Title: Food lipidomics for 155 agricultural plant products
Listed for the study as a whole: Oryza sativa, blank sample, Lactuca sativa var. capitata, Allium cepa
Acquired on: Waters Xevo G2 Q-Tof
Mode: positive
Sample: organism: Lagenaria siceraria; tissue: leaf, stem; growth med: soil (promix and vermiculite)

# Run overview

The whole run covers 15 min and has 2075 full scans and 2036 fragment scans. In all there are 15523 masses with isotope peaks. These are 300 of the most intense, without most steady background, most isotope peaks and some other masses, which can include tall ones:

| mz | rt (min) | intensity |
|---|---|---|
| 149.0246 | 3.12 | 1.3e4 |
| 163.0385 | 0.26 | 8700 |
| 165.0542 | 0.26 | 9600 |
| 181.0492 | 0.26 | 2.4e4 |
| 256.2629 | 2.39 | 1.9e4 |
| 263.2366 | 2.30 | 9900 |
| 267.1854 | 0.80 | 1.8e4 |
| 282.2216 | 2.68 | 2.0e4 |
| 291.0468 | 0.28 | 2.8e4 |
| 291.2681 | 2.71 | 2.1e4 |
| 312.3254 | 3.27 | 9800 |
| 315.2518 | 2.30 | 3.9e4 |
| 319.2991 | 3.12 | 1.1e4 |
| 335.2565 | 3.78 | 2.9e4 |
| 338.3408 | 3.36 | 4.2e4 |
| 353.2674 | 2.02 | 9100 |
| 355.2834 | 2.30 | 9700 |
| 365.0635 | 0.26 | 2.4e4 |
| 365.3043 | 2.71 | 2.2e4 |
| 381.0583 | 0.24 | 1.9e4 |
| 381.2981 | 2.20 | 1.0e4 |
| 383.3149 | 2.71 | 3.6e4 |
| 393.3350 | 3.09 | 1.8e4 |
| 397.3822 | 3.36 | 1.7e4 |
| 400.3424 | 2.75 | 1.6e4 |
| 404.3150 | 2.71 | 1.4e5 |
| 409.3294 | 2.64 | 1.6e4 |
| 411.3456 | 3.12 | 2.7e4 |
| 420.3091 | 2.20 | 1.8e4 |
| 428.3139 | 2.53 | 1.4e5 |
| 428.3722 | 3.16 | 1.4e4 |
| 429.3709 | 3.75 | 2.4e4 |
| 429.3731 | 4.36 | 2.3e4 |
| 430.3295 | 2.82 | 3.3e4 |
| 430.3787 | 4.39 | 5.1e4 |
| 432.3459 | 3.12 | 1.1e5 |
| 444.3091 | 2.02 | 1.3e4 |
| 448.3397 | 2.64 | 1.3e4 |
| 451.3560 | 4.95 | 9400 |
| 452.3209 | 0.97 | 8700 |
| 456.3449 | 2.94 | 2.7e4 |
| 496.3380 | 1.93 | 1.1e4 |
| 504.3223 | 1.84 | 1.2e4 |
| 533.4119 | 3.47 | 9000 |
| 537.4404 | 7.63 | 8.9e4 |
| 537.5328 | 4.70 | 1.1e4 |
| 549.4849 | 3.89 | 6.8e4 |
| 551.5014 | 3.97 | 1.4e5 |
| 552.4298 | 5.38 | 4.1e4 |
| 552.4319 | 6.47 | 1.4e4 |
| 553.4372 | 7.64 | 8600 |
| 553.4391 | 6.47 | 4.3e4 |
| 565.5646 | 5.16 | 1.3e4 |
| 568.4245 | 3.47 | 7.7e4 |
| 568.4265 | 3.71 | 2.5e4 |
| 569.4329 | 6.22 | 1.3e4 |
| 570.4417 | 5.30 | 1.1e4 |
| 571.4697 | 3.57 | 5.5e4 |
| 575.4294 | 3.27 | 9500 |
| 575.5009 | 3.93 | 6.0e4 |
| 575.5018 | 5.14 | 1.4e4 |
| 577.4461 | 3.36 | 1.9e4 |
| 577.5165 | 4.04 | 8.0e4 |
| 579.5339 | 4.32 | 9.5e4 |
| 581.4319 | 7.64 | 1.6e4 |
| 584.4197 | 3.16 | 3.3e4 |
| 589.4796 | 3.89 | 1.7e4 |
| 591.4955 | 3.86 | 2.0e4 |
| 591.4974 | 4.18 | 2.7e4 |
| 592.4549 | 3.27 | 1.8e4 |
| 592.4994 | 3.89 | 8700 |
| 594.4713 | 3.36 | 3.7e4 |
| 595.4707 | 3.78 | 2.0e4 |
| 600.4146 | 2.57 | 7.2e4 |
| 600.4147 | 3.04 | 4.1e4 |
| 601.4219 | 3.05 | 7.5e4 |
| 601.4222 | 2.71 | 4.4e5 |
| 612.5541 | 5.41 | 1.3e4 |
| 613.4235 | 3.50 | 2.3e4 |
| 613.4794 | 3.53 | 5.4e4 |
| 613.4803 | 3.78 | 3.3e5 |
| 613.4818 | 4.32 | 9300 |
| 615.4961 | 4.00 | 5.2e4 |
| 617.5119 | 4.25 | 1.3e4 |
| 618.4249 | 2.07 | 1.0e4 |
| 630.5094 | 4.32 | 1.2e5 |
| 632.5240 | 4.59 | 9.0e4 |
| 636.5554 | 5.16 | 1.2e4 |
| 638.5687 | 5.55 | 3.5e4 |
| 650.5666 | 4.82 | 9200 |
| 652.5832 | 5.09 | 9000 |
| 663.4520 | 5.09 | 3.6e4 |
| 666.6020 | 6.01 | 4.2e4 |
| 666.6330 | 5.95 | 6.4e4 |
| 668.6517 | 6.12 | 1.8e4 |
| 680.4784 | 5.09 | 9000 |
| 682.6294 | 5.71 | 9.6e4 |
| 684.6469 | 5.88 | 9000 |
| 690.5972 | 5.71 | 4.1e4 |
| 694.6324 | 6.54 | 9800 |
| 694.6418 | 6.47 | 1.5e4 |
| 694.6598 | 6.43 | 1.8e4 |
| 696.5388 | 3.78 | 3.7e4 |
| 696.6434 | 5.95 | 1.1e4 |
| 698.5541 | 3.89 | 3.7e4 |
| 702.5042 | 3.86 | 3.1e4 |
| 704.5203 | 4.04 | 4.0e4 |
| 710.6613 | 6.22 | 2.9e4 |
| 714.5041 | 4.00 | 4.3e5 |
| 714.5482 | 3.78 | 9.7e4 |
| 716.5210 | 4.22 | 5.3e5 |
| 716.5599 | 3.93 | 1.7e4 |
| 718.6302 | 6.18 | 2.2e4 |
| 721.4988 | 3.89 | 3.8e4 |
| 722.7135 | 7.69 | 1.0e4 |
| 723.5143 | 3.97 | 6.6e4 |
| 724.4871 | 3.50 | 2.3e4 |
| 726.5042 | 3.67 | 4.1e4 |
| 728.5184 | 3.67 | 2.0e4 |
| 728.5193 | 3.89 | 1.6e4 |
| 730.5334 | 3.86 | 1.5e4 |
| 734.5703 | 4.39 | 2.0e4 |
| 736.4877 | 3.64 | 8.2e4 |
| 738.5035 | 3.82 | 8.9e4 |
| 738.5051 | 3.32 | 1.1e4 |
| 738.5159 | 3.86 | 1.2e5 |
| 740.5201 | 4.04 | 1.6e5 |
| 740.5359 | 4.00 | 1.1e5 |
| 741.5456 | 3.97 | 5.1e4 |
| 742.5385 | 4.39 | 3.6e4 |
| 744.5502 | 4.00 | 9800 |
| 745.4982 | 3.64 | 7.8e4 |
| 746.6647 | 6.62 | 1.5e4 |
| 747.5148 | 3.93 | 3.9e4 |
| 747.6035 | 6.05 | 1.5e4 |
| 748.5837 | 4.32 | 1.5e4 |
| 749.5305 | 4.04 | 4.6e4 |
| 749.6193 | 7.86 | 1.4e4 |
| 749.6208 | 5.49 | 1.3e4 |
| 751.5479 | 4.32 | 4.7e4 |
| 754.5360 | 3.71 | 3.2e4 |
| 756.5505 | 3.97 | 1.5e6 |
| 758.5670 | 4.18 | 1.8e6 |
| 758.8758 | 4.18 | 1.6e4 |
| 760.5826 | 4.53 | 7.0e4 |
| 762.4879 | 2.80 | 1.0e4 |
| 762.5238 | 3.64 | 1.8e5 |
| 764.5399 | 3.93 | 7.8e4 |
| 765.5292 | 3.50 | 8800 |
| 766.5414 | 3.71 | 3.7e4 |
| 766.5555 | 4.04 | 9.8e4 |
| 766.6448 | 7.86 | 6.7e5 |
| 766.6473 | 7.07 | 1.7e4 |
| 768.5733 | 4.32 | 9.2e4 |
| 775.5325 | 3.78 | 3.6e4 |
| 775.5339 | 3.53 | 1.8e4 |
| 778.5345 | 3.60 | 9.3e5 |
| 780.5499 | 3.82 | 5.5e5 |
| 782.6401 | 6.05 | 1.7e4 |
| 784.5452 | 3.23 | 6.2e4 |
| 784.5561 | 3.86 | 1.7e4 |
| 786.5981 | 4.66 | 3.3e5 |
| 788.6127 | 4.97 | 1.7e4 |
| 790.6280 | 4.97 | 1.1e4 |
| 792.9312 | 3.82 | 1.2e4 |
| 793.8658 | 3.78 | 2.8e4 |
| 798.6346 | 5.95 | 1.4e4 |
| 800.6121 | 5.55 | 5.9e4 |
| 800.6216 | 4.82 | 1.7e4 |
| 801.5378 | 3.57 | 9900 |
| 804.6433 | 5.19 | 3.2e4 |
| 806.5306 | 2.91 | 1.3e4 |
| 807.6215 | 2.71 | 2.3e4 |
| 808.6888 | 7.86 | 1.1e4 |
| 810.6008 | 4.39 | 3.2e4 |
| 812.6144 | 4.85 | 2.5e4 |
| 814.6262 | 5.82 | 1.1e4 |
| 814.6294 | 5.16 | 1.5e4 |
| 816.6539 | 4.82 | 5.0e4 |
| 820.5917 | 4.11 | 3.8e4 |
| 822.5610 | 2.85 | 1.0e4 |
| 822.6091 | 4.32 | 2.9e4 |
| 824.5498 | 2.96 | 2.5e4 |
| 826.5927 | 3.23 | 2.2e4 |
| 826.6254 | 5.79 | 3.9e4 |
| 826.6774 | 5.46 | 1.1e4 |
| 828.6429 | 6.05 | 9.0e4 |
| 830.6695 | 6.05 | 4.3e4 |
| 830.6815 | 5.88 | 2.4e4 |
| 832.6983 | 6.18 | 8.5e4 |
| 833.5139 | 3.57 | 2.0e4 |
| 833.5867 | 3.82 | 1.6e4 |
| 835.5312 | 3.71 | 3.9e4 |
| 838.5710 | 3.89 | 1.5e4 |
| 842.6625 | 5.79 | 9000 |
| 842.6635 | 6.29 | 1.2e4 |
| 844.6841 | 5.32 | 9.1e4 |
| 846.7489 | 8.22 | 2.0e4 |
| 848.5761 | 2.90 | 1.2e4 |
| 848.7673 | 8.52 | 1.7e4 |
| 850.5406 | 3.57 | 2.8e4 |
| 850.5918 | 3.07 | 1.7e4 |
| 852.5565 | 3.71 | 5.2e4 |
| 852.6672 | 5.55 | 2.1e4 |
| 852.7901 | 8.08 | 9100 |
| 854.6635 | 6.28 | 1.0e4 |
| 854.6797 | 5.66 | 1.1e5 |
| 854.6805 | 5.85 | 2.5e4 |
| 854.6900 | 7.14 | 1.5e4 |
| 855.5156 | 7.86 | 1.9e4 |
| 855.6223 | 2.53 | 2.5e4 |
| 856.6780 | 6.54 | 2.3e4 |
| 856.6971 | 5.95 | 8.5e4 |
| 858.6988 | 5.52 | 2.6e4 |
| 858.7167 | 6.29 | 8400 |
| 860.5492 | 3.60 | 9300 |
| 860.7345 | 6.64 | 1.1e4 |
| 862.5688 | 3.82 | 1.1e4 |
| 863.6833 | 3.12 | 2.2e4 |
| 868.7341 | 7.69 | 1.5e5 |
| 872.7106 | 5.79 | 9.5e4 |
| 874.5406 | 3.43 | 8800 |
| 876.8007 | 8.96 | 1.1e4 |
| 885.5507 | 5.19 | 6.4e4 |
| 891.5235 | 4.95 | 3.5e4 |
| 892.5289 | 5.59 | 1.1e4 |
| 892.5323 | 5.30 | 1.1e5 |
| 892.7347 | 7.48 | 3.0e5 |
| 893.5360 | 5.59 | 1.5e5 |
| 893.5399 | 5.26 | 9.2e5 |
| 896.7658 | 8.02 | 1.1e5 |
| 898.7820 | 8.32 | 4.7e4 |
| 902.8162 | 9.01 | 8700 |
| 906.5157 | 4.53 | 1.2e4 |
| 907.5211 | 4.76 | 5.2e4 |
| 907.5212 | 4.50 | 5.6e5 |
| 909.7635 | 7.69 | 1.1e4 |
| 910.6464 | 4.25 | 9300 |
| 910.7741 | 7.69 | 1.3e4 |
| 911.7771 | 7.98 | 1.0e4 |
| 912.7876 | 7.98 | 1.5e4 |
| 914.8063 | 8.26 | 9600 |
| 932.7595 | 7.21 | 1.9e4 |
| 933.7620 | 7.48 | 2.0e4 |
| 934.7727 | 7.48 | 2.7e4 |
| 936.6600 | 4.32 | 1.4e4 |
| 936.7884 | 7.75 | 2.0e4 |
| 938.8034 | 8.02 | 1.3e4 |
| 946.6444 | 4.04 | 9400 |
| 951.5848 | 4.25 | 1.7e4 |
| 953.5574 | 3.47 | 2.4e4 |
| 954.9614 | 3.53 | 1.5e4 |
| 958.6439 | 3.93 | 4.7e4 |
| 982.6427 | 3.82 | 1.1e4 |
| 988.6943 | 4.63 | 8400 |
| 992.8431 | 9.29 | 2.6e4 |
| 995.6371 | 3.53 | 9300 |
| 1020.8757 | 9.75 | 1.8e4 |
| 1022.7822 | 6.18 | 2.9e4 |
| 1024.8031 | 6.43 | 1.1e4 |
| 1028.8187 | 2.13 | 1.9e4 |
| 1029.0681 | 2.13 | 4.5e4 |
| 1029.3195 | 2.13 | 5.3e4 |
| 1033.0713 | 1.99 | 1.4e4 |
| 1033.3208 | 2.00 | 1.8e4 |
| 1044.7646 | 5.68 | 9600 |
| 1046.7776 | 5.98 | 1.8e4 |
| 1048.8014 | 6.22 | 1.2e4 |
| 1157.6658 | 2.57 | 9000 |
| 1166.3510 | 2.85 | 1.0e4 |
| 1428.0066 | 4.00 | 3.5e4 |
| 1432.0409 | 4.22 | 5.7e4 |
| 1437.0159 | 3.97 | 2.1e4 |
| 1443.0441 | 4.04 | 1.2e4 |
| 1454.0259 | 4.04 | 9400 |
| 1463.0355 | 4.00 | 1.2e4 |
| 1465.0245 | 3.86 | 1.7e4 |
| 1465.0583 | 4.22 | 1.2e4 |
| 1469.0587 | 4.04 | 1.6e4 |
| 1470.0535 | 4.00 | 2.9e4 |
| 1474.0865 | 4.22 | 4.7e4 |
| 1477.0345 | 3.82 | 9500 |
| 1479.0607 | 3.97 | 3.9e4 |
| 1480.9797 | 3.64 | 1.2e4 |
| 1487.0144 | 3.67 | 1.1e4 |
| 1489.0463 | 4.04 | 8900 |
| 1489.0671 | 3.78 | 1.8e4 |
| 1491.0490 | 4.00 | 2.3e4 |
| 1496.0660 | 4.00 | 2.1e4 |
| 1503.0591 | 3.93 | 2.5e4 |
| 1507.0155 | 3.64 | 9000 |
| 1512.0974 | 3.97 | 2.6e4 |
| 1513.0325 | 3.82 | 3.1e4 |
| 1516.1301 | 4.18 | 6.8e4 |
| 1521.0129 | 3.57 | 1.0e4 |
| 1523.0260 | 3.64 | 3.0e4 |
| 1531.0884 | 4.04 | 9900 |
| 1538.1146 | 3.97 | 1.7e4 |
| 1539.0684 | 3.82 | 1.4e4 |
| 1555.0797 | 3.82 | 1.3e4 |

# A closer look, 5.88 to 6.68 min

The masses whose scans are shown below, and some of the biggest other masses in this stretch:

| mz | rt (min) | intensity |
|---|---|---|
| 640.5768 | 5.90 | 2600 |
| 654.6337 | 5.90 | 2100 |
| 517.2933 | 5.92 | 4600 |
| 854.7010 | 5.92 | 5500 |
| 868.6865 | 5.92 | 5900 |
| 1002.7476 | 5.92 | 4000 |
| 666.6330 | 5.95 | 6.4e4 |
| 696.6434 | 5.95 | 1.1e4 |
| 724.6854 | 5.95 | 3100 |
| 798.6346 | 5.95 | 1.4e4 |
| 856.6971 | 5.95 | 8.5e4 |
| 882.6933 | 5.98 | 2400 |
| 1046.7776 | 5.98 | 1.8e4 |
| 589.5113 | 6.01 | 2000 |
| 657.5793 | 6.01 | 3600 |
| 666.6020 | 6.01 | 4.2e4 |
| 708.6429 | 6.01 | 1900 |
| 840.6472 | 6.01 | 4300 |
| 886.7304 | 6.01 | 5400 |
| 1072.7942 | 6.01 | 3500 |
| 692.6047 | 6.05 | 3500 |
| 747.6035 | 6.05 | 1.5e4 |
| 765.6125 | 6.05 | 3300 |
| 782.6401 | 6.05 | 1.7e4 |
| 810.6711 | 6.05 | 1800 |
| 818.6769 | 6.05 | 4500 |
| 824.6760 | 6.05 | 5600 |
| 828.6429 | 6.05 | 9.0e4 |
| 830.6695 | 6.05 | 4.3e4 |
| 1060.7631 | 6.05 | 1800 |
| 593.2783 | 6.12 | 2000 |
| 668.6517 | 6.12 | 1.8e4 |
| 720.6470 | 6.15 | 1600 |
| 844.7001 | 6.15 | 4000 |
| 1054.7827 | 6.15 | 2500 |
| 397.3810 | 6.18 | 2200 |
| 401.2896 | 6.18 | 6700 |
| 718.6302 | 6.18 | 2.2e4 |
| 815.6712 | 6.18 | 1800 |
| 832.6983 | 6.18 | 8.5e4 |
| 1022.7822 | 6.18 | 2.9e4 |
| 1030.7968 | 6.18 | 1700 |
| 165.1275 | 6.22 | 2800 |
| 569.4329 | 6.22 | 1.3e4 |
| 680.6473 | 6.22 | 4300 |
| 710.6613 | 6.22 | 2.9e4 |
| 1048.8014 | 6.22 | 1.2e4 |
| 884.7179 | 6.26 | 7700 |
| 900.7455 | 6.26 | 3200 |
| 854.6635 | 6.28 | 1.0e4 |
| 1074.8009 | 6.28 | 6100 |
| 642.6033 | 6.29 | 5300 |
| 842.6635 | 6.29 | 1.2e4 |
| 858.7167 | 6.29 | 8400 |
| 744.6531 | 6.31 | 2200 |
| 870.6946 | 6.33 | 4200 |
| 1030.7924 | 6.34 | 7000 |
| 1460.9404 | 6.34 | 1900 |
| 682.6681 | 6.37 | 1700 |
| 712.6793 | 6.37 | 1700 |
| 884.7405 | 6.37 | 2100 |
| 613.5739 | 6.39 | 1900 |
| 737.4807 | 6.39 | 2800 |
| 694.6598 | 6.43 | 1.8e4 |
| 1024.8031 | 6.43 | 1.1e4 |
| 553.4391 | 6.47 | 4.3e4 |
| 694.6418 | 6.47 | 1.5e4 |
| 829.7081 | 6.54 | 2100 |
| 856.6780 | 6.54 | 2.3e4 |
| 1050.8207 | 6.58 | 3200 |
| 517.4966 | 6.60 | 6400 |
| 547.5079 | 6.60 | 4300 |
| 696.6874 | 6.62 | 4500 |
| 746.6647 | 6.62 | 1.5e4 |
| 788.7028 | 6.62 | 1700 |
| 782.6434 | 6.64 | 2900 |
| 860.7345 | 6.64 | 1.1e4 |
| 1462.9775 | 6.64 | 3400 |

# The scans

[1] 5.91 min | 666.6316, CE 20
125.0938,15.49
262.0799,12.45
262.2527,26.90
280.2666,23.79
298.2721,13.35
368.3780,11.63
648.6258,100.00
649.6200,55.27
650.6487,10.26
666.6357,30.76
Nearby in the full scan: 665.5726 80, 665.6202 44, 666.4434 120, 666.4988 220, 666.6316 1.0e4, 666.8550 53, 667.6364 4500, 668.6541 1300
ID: Ion formula C42H84NO4+; adduct and structure open. A better scan would help confirm this.

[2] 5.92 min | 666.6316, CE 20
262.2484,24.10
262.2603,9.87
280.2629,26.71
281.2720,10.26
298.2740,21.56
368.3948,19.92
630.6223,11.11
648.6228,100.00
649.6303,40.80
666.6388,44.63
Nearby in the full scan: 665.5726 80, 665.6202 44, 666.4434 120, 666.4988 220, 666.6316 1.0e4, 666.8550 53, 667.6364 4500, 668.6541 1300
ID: Ion formula C42H84NO4+; adduct and structure open. A better scan would help confirm this.

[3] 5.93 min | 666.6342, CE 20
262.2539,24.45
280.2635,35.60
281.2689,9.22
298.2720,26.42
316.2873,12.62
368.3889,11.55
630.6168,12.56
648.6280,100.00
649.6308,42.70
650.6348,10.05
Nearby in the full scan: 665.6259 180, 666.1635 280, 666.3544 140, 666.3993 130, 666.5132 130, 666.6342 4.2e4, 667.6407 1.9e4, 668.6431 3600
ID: C42H84NO4+; most likely C42H83NO4 as [M+H]+. No structure assigned. A better scan would help confirm this. Estimated probability 0.82.
Peaks:
- 262.2539 C18H32N+
- 280.2635 C18H34NO+
- 316.2873 C18H38NO3+
- 368.3889 C24H50NO+
- 630.6168 C42H80NO2+
- 648.6280 C42H82NO3+

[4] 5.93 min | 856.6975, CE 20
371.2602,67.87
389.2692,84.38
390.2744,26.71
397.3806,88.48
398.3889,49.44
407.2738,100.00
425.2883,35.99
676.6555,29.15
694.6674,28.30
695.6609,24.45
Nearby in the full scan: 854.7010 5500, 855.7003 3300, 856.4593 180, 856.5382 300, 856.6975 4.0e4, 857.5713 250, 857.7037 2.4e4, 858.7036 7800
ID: Ion formula C53H94NO7+; adduct and structure open. Estimated probability 0.98. Class: Steroids and steroid derivatives.
Peaks:
- 371.2602 C24H35O3+
- 389.2692 C24H37O4+
- 407.2738 C31H35+
- 425.2883 C24H41O6+
- 676.6555 C48H84O+•
- 694.6674 C48H86O2+•

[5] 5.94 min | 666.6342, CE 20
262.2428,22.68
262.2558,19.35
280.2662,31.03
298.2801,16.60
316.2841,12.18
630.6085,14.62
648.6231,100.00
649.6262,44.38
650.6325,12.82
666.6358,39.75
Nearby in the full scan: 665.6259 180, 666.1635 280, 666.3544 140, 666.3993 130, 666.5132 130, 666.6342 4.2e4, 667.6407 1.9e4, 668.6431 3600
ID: Ion formula C42H84NO4+; adduct and structure open. A better scan would help confirm this.

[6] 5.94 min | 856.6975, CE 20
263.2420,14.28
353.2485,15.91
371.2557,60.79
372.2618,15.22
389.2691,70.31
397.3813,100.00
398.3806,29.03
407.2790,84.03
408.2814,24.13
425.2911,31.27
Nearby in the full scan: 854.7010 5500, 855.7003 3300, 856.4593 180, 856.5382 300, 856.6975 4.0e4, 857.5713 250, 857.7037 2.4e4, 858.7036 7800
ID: Ion formula C53H94NO7+; adduct and structure open. Estimated probability 0.98. Class: Steroids and steroid derivatives.
Peaks:
- 353.2485 C24H33O2+
- 389.2691 C24H37O4+
- 397.3813 C29H49+
- 398.3806 C28H48N+
- 407.2790 C24H39O5+
- 425.2911 C24H41O6+

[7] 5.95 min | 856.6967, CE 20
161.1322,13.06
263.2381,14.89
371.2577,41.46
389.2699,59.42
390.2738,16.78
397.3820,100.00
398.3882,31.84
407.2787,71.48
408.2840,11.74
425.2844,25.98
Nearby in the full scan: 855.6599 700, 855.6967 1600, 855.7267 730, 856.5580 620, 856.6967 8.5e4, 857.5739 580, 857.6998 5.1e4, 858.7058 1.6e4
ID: C53H94NO7+; most likely C53H90O7 as [M+NH4]+. No structure assigned. Estimated probability 0.95. Class: Steroids and steroid derivatives.
Peaks:
- 161.1322 C12H17+
- 263.2381 C18H31O+
- 371.2577 C24H35O3+
- 389.2699 C24H37O4+
- 397.3820 C29H49+
- 407.2787 C24H39O5+
- 425.2844 C31H37O+

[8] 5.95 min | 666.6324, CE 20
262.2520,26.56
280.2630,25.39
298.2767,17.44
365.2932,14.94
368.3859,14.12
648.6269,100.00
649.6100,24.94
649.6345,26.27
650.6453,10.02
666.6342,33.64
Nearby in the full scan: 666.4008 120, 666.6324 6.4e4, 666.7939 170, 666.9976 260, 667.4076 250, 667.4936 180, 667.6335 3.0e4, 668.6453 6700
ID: A weak lead: Cer 42:1;O3, C42H83NO4, [M+H]+. Estimated probability 0.50.
Peaks:
- 262.2520 C18H32N+
- 280.2630 C18H34NO+
- 648.6269 C42H82NO3+
- 666.6342 precursor

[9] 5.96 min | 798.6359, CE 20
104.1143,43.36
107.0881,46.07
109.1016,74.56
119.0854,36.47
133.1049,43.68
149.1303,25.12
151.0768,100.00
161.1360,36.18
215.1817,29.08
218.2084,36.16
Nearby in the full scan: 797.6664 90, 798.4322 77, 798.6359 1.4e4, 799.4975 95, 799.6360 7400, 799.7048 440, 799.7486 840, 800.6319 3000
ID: Best ion formula, uncertain: C46H88NO9+. A better scan would help confirm this. Some main peaks are unassigned, so the spectrum may be mixed.

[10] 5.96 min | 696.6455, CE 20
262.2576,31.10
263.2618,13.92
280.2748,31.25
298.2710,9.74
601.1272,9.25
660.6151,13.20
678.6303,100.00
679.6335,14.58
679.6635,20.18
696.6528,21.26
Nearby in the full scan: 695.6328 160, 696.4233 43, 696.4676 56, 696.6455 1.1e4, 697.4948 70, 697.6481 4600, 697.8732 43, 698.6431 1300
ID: Best ion formula, uncertain: C43H86NO5+.

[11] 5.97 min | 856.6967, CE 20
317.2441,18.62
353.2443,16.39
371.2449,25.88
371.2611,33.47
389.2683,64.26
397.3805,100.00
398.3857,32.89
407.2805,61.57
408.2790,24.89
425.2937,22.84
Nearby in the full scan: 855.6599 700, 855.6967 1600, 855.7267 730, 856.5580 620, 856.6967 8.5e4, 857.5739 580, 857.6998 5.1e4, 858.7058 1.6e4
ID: Ion formula C53H94NO7+; adduct and structure open. Estimated probability 0.98. Class: Steroids and steroid derivatives.
Peaks:
- 371.2449 C20H35O6+
- 389.2683 C24H37O4+
- 407.2805 C24H39O5+
- 425.2937 C27H39NO3+•

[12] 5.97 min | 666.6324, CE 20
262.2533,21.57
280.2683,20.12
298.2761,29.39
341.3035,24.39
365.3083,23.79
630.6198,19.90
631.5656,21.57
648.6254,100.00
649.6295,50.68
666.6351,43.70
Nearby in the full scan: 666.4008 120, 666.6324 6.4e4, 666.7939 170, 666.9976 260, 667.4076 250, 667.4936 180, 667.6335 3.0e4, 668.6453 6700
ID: Ion formula C42H84NO4+; adduct and structure open. A better scan would help confirm this.

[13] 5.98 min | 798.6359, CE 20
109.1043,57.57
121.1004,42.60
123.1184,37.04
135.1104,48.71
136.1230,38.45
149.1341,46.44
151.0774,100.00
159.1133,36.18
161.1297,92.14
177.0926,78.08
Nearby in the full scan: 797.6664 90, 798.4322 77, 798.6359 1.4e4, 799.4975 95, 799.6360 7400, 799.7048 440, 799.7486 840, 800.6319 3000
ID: Best ion formula, uncertain: C46H88NO9+. A better scan would help confirm this. Some main peaks are unassigned, so the spectrum may be mixed.

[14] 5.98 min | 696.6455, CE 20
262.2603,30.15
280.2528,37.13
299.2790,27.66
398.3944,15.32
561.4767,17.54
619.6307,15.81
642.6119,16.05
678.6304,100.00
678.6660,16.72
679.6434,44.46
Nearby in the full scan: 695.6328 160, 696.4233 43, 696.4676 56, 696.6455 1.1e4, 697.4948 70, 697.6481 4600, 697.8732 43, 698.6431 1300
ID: Best ion formula, uncertain: C43H86NO5+.

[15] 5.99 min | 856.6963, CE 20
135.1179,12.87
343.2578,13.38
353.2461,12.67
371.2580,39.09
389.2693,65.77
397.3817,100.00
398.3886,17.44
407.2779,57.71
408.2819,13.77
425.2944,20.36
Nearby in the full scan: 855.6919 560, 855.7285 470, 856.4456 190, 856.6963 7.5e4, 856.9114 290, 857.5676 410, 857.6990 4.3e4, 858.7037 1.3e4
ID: Ion formula C53H94NO7+; adduct and structure open. Estimated probability 0.98. Class: Steroids and steroid derivatives.
Peaks:
- 135.1179 C10H15+
- 371.2580 C24H35O3+
- 389.2693 C24H37O4+
- 397.3817 C29H49+
- 407.2779 C24H39O5+
- 425.2944 C27H39NO3+•

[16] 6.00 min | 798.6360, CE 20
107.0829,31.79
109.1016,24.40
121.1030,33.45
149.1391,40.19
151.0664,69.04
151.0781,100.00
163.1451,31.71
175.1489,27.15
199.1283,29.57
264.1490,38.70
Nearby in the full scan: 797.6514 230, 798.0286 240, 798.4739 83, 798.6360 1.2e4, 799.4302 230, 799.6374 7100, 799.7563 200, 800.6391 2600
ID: Best ion formula, uncertain: C46H88NO9+. A better scan would help confirm this. Some main peaks are unassigned, so the spectrum may be mixed.

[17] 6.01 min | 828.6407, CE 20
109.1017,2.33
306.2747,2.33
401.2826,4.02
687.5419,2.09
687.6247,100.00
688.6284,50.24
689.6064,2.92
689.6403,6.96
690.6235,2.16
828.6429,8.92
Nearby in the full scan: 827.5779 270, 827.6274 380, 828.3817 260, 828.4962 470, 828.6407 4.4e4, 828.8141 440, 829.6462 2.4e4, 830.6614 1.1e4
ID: Fragments are those of a phosphatidylethanolamine. Mass fits PE 42:2, C47H90NO8P, as [M+H]+.
Peaks:
- 688.6284 C44H82NO4+
- 828.6429 precursor

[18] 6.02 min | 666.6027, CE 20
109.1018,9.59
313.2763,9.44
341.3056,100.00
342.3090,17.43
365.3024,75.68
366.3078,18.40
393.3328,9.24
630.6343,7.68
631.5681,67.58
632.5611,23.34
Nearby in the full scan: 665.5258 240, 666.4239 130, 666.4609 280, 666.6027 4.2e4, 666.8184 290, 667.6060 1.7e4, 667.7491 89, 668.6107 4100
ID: Best ion formula, uncertain: C41H80NO5+. A better scan would help confirm this. Estimated probability 0.69.
Peaks:
- 109.1018 C8H13+
- 313.2763 C19H37O3+
- 341.3056 C21H41O3+
- 631.5681 C41H75O4+
- 632.5611 C40H74NO4+

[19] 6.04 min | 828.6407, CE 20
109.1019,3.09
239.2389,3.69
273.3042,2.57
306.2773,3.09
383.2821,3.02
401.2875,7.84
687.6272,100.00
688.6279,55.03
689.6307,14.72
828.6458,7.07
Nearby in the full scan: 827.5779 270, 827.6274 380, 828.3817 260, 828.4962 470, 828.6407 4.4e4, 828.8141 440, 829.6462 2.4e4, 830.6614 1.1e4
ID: Lipid: PE 42:2 (C47H90NO8P, [M+H]+).
Peaks:
- 687.6272 C45H83O4+
- 688.6279 C44H82NO4+
- 828.6458 precursor

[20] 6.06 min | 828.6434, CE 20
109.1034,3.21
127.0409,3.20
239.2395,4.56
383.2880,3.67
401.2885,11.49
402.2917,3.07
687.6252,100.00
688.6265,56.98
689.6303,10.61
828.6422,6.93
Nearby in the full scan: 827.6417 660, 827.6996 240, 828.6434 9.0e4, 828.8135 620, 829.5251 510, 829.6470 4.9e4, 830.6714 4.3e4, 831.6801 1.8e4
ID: Lipid: PE 42:2 (C47H90NO8P, [M+H]+).
Peaks:
- 688.6265 C44H82NO4+
- 828.6422 precursor

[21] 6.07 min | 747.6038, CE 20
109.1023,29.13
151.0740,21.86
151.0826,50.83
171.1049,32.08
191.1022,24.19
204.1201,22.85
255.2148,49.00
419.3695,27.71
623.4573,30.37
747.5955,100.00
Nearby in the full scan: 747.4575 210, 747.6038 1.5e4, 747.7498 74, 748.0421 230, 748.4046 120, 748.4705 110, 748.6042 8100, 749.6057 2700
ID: Fragments with one fitting formula: 109.1023 C8H13+. Formula: undetermined. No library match.

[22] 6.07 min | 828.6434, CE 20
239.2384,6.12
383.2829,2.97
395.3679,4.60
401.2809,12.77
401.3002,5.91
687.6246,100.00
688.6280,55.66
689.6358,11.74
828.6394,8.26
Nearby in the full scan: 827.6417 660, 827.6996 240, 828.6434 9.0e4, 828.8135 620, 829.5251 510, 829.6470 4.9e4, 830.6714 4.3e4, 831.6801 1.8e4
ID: Fragments are those of a phosphatidylethanolamine. Mass fits PE 42:2, C47H90NO8P, as [M+H]+.
Peaks:
- 239.2384 C16H31O+
- 395.3679 C29H47+
- 401.2809 C22H42O4P+
- 688.6280 C44H82NO4+

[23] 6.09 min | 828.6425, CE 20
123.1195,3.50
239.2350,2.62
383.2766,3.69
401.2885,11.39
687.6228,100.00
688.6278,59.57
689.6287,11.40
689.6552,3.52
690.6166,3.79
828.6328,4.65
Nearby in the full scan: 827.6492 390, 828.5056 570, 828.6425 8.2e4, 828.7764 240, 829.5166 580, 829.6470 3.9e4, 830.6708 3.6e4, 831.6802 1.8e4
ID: C47H91NO8P+; most likely C47H90NO8P as [M+H]+. No structure assigned. Estimated probability 0.98.
Peaks:
- 688.6278 C44H82NO4+

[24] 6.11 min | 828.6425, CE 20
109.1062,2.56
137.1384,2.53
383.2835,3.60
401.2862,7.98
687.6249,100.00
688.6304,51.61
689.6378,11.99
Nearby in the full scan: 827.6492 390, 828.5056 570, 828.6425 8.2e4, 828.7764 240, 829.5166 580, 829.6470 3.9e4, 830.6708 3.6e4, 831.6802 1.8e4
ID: phosphatidylethanolamine; PE 42:2; C47H90NO8P; [M+H]+.
Peaks:
- 401.2862 C29H37O+

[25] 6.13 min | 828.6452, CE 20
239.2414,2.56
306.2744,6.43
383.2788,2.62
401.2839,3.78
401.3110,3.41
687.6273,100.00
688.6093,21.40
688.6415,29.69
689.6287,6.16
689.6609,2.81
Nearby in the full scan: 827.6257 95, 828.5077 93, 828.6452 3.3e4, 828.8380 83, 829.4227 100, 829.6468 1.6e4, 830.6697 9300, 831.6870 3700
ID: [M+H]+ of PE 42:2, C47H90NO8P (rule-based lipid annotation).
Peaks:
- 687.6273 C45H83O4+
- 688.6415 C41H87NO4P+

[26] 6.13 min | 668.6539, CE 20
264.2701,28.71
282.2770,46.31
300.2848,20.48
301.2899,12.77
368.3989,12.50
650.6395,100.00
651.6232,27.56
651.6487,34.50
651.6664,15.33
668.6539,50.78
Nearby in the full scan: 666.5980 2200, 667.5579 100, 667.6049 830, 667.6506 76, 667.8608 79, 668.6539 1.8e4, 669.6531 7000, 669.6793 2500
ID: Ion formula C42H86NO4+; adduct and structure open. A better scan would help confirm this.

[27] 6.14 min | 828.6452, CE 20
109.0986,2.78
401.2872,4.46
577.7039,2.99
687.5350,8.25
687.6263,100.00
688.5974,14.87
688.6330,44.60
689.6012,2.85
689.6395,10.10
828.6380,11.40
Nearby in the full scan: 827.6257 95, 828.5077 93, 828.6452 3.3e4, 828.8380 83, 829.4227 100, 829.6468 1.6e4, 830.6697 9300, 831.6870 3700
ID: Lipid: PE 42:2 (C47H90NO8P, [M+H]+).
Peaks:
- 401.2872 C29H37O+
- 687.5350 C39H76O7P+
- 687.6263 C45H83O4+

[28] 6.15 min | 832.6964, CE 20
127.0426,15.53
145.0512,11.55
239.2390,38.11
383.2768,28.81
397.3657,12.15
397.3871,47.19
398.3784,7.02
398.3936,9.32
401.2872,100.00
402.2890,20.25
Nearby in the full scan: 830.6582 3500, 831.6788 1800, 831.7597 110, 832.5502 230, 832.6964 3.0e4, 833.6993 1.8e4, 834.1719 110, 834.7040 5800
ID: C51H94NO7+; most likely C51H90O7 as [M+NH4]+. No structure assigned. Estimated probability 0.95. Class: Steroids and steroid derivatives.
Chance of each structure for C51H90O7 [M+NH4]+:
- CCC(CCC(C)C1CCC2C3CC=C4CC(OC5OC(COC(=O)CCCCCCCCCCCCC(C)C)C(O)C(O)C5O)CCC4(C)C3CCC12C)C(C)C, p=6%
- CCCCCCCCCCCCCCCC(=O)OC1C(OC2CCC3(C)C(=CCC4C3CCC3(C)C(C(C)CCC(CC)C(C)C)CCC43)C2)OC(CO)C(O)C1O, p=5%
- CCCCCCCCCCCCCCCC(=O)OC1C(CO)OC(OC2CCC3(C)C(=CCC4C3CCC3(C)C(C(C)CCC(CC)C(C)C)CCC43)C2)C(O)C1O, p=4%
- CCCCCCCCCCCCCCCC(=O)OCC1OC(OC2C=C3CCC4C(CCC5(C)C(C(C)CCC(CC)C(C)C)CCC45)C3(C)CC2)C(O)C(O)C1O (in silico), p=3%
- something else, p=82%
Peaks:
- 239.2390 C16H31O+
- 398.3784 C28H48N+
- 401.2872 C29H37O+

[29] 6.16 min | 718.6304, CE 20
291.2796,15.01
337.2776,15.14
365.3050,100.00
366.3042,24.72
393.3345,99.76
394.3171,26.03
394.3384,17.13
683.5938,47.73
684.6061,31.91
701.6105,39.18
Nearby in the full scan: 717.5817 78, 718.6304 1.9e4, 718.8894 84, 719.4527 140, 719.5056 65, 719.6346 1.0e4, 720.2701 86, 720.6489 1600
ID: DG 20:2_22:2, C45H80O5, [M+NH4]+; diacylglycerol by its class-specific fragments.
Peaks:
- 337.2776 C24H35N+•
- 365.3050 C23H41O3+
- 684.6061 C45H80O4+•
- 701.6105 C45H81O5+

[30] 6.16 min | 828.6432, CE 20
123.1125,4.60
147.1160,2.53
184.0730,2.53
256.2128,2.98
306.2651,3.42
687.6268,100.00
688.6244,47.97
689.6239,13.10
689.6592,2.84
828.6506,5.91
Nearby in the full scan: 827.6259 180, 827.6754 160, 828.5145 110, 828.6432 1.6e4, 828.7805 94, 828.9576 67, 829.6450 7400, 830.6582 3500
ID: phosphatidylethanolamine; PE 42:2; C47H90NO8P; [M+H]+. Sum composition; the individual chains are not resolved.
Peaks:
- 687.6268 C45H83O4+
- 688.6244 C44H82NO4+
- 689.6239 C41H86O5P+
- 828.6506 precursor

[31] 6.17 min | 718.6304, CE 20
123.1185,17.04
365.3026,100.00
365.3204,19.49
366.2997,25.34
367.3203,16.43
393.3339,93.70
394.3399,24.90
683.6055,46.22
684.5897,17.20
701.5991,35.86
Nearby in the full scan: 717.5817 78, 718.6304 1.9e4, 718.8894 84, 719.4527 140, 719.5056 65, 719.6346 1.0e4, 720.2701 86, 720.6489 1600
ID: Ion formula C45H84NO5+; adduct and structure open. A better scan would help confirm this.

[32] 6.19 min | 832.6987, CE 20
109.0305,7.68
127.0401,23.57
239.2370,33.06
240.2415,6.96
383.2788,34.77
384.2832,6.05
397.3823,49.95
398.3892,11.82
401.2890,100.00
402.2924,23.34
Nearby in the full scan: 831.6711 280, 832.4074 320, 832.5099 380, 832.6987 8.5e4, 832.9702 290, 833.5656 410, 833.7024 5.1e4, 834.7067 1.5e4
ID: C51H94NO7+; most likely C51H90O7 as [M+NH4]+. No structure assigned. Estimated probability 0.96. Class: Steroids and steroid derivatives.
Chance of each structure for C51H90O7 [M+NH4]+:
- CCC(CCC(C)C1CCC2C3CC=C4CC(OC5OC(COC(=O)CCCCCCCCCCCCC(C)C)C(O)C(O)C5O)CCC4(C)C3CCC12C)C(C)C, p=6%
- CCCCCCCCCCCCCCCC(=O)OC1C(OC2CCC3(C)C(=CCC4C3CCC3(C)C(C(C)CCC(CC)C(C)C)CCC43)C2)OC(CO)C(O)C1O, p=5%
- CCCCCCCCCCCCCCCC(=O)OC1C(CO)OC(OC2CCC3(C)C(=CCC4C3CCC3(C)C(C(C)CCC(CC)C(C)C)CCC43)C2)C(O)C1O, p=4%
- CCCCCCCCCCCCCCCC(=O)OCC1OC(OC2C=C3CCC4C(CCC5(C)C(C(C)CCC(CC)C(C)C)CCC45)C3(C)CC2)C(O)C(O)C1O (in silico), p=3%
- something else, p=82%
Peaks:
- 127.0401 C6H7O3+
- 239.2370 C16H31O+
- 383.2788 C22H39O5+
- 397.3823 C29H49+
- 398.3892 C29H50+•
- 401.2890 C22H41O6+

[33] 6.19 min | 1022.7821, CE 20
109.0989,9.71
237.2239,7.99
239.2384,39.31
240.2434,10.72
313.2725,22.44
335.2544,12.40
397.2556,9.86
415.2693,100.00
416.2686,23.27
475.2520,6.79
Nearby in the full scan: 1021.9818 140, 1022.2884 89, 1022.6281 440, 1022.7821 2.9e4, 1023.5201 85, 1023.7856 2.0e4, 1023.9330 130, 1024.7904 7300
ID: Tentatively CCC=CCC=CCC=CCCCCCCCC(=O)OCC(COC1OC(C(=O)O)C(O)C(O)C1OC(=O)CCCCCCCCCCCCCCC)OC(=O)CCCCCCCCCCCCCCC or a related isomer (C59H104O12, [M+NH4]+). Estimated probability 0.60. Class: Organooxygen compounds.
Peaks:
- 239.2384 C16H31O+
- 313.2725 C19H37O3+
- 397.2556 C29H33O+
- 415.2693 C22H39O7+

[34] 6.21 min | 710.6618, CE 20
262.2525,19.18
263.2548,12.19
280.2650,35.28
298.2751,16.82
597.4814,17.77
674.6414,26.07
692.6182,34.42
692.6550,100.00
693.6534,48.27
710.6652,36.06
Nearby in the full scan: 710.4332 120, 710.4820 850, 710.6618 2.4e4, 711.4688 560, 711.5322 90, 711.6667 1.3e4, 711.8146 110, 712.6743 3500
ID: A weak lead: Cer 44:1;O4, C44H87NO5, [M+H]+. A better scan would help confirm this. Estimated probability 0.54.
Peaks:
- 262.2525 C18H32N+
- 280.2650 C18H34NO+
- 298.2751 C18H36NO2+
- 692.6550 C44H86NO4+
- 710.6652 precursor

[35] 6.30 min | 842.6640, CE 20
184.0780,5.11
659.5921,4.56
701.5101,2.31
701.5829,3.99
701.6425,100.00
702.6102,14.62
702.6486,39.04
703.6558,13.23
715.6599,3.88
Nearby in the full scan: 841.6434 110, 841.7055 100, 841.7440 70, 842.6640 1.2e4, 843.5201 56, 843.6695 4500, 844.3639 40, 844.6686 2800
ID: Ion formula C48H93NO8P+; adduct and structure open. Estimated probability 0.99. Class: Glycerophospholipids.
Peaks:
- 701.6425 C46H85O4+
- 702.6102 C45H83O3P+•

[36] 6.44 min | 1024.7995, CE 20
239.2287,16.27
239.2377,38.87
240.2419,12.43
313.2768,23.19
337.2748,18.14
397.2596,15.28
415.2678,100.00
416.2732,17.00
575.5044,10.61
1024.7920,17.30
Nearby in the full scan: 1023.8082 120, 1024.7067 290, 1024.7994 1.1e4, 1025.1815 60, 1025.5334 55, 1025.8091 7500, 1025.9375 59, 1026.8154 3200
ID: Ion formula C59H110NO12+; adduct and structure open. Estimated probability 0.96. Class: Organooxygen compounds.
Peaks:
- 239.2377 C16H31O+
- 313.2768 C22H35N+•
- 337.2748 C21H37O3+
- 397.2596 C22H37O6+
- 415.2678 C22H39O7+
- 575.5044 C37H67O4+

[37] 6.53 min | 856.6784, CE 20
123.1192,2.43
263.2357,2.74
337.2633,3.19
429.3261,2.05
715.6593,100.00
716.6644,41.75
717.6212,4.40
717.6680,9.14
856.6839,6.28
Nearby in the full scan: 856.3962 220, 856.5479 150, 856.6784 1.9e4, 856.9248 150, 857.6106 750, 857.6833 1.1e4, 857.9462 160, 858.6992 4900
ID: Level 3: PE 44:2 | C49H94NO8P | [M+H]+.
Peaks:
- 715.6593 C47H87O4+
- 856.6839 precursor

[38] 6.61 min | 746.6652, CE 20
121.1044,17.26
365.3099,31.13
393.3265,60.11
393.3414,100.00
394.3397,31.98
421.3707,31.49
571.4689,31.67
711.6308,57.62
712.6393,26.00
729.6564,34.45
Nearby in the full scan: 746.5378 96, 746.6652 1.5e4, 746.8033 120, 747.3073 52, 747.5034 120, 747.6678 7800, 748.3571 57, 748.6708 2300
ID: Ion formula C47H88NO5+; adduct and structure open. Estimated probability 1.00. Class: Glycerolipids.
Peaks:
- 365.3099 C26H39N+•
- 393.3265 C24H43NO3+•
- 393.3414 C28H43N+•
- 421.3707 C27H49O3+
- 711.6308 C47H83O4+
- 712.6393 C47H84O4+•

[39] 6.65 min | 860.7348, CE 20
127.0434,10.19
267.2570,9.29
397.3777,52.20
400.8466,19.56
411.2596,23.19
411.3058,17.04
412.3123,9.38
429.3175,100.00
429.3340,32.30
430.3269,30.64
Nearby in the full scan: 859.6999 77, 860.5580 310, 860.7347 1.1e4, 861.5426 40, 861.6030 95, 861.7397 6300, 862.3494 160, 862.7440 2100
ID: Ion formula C53H98NO7+; adduct and structure open. A better scan would help confirm this.

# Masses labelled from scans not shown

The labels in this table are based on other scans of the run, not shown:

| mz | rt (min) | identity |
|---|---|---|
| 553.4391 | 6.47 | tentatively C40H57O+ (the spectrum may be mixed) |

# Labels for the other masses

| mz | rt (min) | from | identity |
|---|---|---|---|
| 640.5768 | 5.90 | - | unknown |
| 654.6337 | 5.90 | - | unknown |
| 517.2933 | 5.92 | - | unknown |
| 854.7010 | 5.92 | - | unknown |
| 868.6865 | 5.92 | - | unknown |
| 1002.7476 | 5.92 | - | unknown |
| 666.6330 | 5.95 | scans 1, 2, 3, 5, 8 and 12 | tentatively Cer 42:1;O3, C42H83NO4 [M+H]+ |
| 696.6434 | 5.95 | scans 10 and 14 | tentatively C43H86NO5+ |
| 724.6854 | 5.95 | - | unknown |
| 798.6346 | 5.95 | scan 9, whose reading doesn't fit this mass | unknown |
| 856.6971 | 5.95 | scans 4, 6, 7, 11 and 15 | probably C53H90O7 [M+NH4]+ |
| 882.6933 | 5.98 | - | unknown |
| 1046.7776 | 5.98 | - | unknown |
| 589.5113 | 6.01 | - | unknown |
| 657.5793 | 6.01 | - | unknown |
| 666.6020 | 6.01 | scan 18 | tentatively C41H80NO5+ |
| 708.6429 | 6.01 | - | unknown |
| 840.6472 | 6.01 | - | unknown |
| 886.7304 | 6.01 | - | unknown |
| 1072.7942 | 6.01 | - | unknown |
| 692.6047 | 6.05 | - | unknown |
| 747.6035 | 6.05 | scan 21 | unknown |
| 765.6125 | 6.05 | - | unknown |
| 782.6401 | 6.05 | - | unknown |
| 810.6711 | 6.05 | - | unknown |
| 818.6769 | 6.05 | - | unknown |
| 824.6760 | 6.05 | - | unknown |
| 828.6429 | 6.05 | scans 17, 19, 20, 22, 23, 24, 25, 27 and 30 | PE 42:2, C47H90NO8P [M+H]+ |
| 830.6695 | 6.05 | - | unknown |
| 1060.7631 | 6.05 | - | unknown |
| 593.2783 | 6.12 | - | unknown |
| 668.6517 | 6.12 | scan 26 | probably C42H86NO4+ |
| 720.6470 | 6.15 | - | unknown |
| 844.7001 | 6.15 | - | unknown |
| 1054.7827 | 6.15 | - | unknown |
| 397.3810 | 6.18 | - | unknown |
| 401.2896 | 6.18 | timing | probably an in-source fragment of the molecule that gives 832.6983 (C51H90O7) |
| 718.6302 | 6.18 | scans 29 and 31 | DG 20:2_22:2, C45H80O5 [M+NH4]+ |
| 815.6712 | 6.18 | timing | probably [M+H]+ of the molecule that gives 832.6983 (C51H90O7) |
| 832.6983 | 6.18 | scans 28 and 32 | probably C51H90O7 [M+NH4]+ |
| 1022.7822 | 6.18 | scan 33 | tentatively CCC=CCC=CCC=CCCCCCCCC(=O)OCC(COC1OC(C(=O)O)C(O)C(O)C1OC(=O)CCCCCCCCCCCCCCC)OC(=O)CCCCCCCCCCCCCCC or an isomer, C59H104O12 [M+NH4]+ |
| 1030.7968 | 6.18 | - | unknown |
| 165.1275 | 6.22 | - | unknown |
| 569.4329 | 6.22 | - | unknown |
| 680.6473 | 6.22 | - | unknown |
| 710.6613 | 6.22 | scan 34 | tentatively Cer 44:1;O4, C44H87NO5 [M+H]+ |
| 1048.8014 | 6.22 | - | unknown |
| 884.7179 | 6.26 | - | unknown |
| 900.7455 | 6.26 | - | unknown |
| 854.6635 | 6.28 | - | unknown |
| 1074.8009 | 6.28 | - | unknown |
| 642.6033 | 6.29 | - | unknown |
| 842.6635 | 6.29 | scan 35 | C48H93NO8P+ |
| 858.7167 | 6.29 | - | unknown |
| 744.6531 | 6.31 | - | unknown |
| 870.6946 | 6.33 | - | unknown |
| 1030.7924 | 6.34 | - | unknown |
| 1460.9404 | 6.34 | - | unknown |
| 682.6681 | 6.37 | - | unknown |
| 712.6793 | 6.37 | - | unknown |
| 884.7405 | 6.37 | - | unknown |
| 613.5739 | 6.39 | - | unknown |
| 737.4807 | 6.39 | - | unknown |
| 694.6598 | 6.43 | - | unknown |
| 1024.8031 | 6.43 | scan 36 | C59H110NO12+ |
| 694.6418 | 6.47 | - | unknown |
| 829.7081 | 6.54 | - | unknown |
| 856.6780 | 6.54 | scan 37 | PE 44:2, C49H94NO8P [M+H]+ |
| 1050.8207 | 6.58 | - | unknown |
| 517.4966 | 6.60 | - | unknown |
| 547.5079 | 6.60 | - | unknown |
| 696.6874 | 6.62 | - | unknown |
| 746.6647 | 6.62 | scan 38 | C47H88NO5+ |
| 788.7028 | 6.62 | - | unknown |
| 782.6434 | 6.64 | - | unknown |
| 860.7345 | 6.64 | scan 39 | probably C53H98NO7+ |
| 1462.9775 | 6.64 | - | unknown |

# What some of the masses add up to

- At 6.18 min, 3 masses probably come from one molecule, C51H90O7: 832.6983 [M+NH4]+, 815.6712 [M+H]+ and 401.2896 fragment.